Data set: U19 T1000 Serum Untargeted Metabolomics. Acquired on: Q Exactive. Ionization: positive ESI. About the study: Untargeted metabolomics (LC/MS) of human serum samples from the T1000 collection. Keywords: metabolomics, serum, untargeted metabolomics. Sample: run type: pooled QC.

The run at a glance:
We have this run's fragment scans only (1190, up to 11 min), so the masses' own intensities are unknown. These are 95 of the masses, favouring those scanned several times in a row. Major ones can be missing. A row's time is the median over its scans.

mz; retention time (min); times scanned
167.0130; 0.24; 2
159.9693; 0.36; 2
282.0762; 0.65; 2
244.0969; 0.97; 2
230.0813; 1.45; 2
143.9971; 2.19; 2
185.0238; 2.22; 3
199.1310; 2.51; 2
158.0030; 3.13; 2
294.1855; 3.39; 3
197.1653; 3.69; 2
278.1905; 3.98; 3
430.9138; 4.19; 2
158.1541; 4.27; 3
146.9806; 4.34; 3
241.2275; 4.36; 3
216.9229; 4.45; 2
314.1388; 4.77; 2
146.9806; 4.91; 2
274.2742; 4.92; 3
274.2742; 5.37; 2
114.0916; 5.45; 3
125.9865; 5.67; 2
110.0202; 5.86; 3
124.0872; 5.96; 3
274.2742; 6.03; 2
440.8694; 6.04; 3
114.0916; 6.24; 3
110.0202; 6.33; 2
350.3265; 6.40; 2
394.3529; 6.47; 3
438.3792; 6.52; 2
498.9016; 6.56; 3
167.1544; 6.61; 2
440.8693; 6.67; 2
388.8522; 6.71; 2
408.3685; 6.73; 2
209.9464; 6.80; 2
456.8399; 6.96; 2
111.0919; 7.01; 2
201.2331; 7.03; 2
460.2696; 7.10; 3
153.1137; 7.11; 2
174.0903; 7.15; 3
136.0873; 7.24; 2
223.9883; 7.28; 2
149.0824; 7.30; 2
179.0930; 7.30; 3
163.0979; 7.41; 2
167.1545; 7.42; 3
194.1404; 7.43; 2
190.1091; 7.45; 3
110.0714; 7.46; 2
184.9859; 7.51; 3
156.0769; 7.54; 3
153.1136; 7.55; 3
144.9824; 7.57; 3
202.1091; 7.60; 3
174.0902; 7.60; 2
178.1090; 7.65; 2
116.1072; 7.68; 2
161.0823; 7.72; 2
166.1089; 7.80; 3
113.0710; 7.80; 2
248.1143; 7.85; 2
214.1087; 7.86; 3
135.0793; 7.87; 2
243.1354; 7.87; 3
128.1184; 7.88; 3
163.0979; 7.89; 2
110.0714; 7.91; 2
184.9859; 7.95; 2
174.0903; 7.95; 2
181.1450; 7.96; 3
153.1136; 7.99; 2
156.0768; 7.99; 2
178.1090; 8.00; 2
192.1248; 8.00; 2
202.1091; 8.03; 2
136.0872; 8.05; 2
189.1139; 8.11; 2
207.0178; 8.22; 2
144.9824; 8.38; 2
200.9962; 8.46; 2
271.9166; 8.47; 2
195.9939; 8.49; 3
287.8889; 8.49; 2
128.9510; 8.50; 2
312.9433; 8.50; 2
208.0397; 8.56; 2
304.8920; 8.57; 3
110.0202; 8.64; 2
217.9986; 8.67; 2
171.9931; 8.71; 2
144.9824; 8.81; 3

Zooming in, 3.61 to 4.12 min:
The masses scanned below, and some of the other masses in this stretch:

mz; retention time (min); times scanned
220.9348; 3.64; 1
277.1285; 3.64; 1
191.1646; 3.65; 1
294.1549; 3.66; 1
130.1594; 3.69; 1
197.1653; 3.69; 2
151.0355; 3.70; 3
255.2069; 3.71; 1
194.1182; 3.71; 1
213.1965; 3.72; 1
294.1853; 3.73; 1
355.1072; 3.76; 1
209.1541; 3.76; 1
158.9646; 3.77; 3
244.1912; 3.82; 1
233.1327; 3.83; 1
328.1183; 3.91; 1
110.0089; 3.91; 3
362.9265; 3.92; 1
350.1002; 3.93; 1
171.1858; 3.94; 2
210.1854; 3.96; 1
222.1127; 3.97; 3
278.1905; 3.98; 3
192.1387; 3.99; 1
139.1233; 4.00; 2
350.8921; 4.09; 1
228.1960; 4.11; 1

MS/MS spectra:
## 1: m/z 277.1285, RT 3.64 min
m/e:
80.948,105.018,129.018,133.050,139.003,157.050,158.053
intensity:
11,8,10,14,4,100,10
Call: Assigned product ions: 157.050 C7H9O4+, 133.050 C5H9O4+. Neutral formula C12H20O7 ([M+H]+); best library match Triethyl citrate, SMILES CCOC(=O)CC(O)(CC(=O)OCC)C(=O)OCC.

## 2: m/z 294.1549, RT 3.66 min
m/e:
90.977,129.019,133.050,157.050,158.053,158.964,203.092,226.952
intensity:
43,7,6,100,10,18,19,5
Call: Appears at about the same time as scan 1, and the two masses fit one molecule, C12H20O7, as [M+H]+ there and [M+NH4]+ here. Assigned product ions: 203.092 C9H15O5+, 157.050 C7H9O4+. [M+NH4]+ of C12H20O7, probably Triethyl citrate, CCOC(=O)CC(O)(CC(=O)OCC)C(=O)OCC. (p = 0.89). Likely class: Carboxylic acids and derivatives.
Possible structures for C12H20O7 [M+NH4]+ (probability):
0.89 Triethyl citrate, CCOC(=O)CC(O)(CC(=O)OCC)C(=O)OCC
0.11 other

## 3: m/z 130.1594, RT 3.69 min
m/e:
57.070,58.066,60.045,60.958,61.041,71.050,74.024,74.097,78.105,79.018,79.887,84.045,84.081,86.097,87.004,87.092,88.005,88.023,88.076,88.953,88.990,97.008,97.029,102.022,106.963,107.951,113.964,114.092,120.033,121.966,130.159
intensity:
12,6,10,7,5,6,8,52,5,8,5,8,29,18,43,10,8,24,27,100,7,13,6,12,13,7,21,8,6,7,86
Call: Best ion formula, uncertain: C8H20N+. A better scan would help confirm this. Much of the strong signal is not assigned to this ion.

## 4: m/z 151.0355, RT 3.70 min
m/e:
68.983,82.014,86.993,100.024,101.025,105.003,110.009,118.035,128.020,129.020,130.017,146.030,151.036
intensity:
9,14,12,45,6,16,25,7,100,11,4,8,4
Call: Probably not a sample metabolite as such: magnesium adduct ion, MgC5H7N2O2+. (p = 0.79)

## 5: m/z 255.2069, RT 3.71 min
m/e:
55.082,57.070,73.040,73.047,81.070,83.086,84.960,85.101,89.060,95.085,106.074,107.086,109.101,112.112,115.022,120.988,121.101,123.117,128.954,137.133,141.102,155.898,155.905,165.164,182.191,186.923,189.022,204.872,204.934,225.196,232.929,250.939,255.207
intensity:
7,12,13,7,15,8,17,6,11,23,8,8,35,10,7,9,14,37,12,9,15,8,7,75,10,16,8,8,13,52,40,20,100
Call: Assigned product ions: 225.196 C13H25N2O+, 165.164 C12H21+, 123.117 C9H15+, 109.101 C8H13+. Best ion formula, uncertain: C14H27N2O2+. (p = 0.85)

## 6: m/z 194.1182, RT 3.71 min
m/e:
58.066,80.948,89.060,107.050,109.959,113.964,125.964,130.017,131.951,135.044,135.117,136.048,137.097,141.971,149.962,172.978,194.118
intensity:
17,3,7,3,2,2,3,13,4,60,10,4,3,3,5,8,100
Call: Assigned ions: 137.097 C9H13O+, 135.117 C10H15+, 135.044 C8H7O2+, 58.066 C3H8N+. Best ion formula, uncertain: C11H16NO2+. (p = 0.62).
Possible structures (probability):
0.34 (3-carboxyphenyl)methyl-trimethylazanium, C[N+](C)(C)Cc1cccc(C(=O)O)c1 as [M]+
0.12 (4-carboxyphenyl)methyl-trimethylazanium, C[N+](C)(C)Cc1ccc(C(=O)O)cc1 as [M]+
0.05 1,3-Benzodioxolylbutanamine, CCC(N)Cc1ccc2c(c1)OCO2 as [M+H]+
0.49 other

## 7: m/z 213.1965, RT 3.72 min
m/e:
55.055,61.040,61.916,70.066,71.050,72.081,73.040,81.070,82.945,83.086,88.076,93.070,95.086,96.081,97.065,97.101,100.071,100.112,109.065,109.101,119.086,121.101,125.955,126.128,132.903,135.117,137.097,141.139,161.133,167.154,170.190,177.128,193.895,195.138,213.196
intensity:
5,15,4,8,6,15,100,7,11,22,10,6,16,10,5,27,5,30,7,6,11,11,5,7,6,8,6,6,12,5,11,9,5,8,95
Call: Assigned product ions: 100.112 C6H14N+, 97.101 C7H13+, 83.086 C6H11+, 73.040 C2H5N2O+. Likely formula C12H24N2O ([M+H]+, ion C12H25N2O+). (p = 0.84)

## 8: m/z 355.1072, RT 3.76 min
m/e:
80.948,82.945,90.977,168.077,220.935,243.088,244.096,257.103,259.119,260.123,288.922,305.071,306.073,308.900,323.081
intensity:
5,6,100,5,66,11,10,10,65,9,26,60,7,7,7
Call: Ion formula C14H19N4O5S+; adduct and structure open. A better scan would help confirm this. Much of the strong signal is not assigned to this ion.

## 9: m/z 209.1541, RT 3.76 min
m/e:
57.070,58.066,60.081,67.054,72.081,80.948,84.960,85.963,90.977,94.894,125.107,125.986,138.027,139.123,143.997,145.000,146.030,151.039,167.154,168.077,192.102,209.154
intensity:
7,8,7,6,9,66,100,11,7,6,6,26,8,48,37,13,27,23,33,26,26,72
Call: Best ion formula, uncertain: C13H21O2+. A better scan would help confirm this. Much of the strong signal is not assigned to this ion.

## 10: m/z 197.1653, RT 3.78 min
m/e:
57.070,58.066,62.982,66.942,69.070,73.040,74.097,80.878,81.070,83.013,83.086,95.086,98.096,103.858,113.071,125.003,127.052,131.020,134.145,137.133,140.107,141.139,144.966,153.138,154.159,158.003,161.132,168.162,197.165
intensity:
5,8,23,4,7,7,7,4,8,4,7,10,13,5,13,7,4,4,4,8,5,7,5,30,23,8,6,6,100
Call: Fragment formulas: 154.159 C10H20N+, 153.138 C9H17N2+. Best ion formula, uncertain: C11H21N2O+. (p = 0.70).
Possible structures for C11H20N2O [M+H]+ (probability):
0.15 CC(C)=CCCC(C)=CCNC(N)=O (in silico)
0.85 other

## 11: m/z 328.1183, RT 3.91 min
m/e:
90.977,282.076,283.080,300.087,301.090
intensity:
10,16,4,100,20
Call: Formula candidates: C18H18NO5+, score 0.77. Top candidate: [M+H]+ of C18H17NO5. Assuming C18H18NO5+: assigned product ions: 300.087 C16H14NO5+, 282.076 C16H12NO4+. Losses from the precursor: C2H4 to 300.087, C2H6O to 282.076.

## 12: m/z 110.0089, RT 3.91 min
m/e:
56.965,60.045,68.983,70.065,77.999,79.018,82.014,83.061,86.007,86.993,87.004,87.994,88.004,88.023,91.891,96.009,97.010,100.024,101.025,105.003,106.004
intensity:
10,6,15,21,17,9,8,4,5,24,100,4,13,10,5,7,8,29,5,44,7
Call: Probably not a sample metabolite as such: magnesium adduct ion, MgC3H4NO2+. (p = 0.94)

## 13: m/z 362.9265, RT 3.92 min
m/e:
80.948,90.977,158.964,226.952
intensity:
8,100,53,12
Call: Likely salt cluster ion. (p = 0.94)

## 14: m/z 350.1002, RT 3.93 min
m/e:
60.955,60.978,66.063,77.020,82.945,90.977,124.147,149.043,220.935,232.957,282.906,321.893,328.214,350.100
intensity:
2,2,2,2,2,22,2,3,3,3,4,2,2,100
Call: Ion formula C18H17NNaO5+; adduct and structure open. This ion alone may not settle the call.

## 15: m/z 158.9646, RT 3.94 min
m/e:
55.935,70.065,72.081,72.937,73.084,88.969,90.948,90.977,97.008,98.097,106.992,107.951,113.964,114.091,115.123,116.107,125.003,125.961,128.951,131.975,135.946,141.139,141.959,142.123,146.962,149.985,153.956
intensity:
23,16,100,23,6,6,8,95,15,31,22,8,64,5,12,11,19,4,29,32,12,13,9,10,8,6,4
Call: Likely salt cluster ion. A better scan would help confirm this. (p = 0.78)

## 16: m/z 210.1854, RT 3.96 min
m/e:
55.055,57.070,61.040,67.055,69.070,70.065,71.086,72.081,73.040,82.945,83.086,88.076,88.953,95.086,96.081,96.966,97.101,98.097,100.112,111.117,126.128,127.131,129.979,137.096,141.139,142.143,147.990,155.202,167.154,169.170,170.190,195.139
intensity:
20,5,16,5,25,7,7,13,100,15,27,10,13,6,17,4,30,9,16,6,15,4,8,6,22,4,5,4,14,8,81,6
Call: Assigned ions: 100.112 C6H14N+, 97.101 C7H13+, 96.081 C6H10N+, 83.086 C6H11+, 69.070 C5H9+, 55.055 C4H7+. Likely formula C13H23NO ([M+H]+, ion C13H24NO+). (p = 0.75)

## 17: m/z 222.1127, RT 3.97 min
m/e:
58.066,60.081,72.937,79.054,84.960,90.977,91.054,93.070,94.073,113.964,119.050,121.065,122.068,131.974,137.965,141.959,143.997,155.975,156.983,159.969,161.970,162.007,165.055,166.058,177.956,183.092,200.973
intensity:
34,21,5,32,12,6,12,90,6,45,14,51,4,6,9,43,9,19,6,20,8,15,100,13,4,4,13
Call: Peaks explained: 165.055 C9H9O3+, 121.065 C8H9O+, 93.070 C7H9+, 79.054 C6H7+, 60.081 C3H10N+, 58.066 C3H8N+. Likely formula C12H15NO3 ([M+H]+, ion C12H16NO3+). (p = 0.78)

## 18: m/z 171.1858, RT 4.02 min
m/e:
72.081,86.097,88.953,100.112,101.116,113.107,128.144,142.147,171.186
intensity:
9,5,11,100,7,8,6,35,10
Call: Likely formula C10H22N2 ([M+H]+, ion C10H23N2+). (p = 0.89).
Possible structures for C10H22N2 [M+H]+ (probability):
0.17 N,N,N',N'-tetraethylethene-1,2-diamine, CCN(C=CN(CC)CC)CC
0.83 other

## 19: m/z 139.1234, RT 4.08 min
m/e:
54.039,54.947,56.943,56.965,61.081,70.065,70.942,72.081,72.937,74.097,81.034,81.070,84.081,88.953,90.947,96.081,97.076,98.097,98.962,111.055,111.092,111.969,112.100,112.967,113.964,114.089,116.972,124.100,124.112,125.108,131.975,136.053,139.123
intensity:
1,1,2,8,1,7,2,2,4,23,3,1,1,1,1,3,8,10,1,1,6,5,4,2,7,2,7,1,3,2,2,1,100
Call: Best ion formula, uncertain: C8H15N2+. A better scan would help confirm this. (p = 0.72)

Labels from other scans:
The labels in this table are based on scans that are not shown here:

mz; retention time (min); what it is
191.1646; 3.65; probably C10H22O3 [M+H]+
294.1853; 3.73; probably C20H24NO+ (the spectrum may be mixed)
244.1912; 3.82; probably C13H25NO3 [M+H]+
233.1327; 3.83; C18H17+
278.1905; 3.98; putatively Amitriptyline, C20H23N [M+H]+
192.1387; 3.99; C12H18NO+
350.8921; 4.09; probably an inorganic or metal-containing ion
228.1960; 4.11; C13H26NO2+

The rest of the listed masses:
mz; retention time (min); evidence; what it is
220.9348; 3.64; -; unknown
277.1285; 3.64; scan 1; putatively Triethyl citrate, C12H20O7 [M+H]+, usually a lab contaminant
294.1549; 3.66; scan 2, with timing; probably [M+NH4]+ of the molecule that gives 277.1285 (putatively Triethyl citrate), usually a lab contaminant
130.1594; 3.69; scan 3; tentatively C8H20N+ (the spectrum may be mixed)
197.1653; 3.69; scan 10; tentatively C11H21N2O+
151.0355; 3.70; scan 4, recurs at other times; probably a magnesium adduct ion (perhaps background, or a peak's tail)
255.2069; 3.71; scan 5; tentatively C14H27N2O2+
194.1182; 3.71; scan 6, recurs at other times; tentatively C11H16NO2+ (perhaps background, or a peak's tail)
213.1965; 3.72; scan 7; probably C12H24N2O [M+H]+
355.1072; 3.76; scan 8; probably C14H19N4O5S+ (the spectrum may be mixed)
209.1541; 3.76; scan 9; tentatively C13H21O2+ (the spectrum may be mixed)
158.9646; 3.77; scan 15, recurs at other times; probably a salt cluster ion (perhaps background, or a peak's tail)
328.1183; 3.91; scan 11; unknown
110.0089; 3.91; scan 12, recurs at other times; probably a magnesium adduct ion (perhaps background, or a peak's tail)
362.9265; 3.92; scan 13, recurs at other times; probably a salt cluster ion (perhaps background, or a peak's tail)
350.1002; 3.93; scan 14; probably C18H17NNaO5+
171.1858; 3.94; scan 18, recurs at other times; probably C10H22N2 [M+H]+ (perhaps background, or a peak's tail)
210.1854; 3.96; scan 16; probably C13H23NO [M+H]+
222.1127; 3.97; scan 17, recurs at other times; probably C12H15NO3 [M+H]+ (perhaps background, or a peak's tail)
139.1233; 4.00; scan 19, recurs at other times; tentatively C8H15N2+ (perhaps background, or a peak's tail)

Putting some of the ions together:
- At 3.64 min, 2 masses probably come from one molecule, putatively Triethyl citrate (C12H20O7), usually a lab contaminant: 277.1285 [M+H]+ and 294.1549 [M+NH4]+.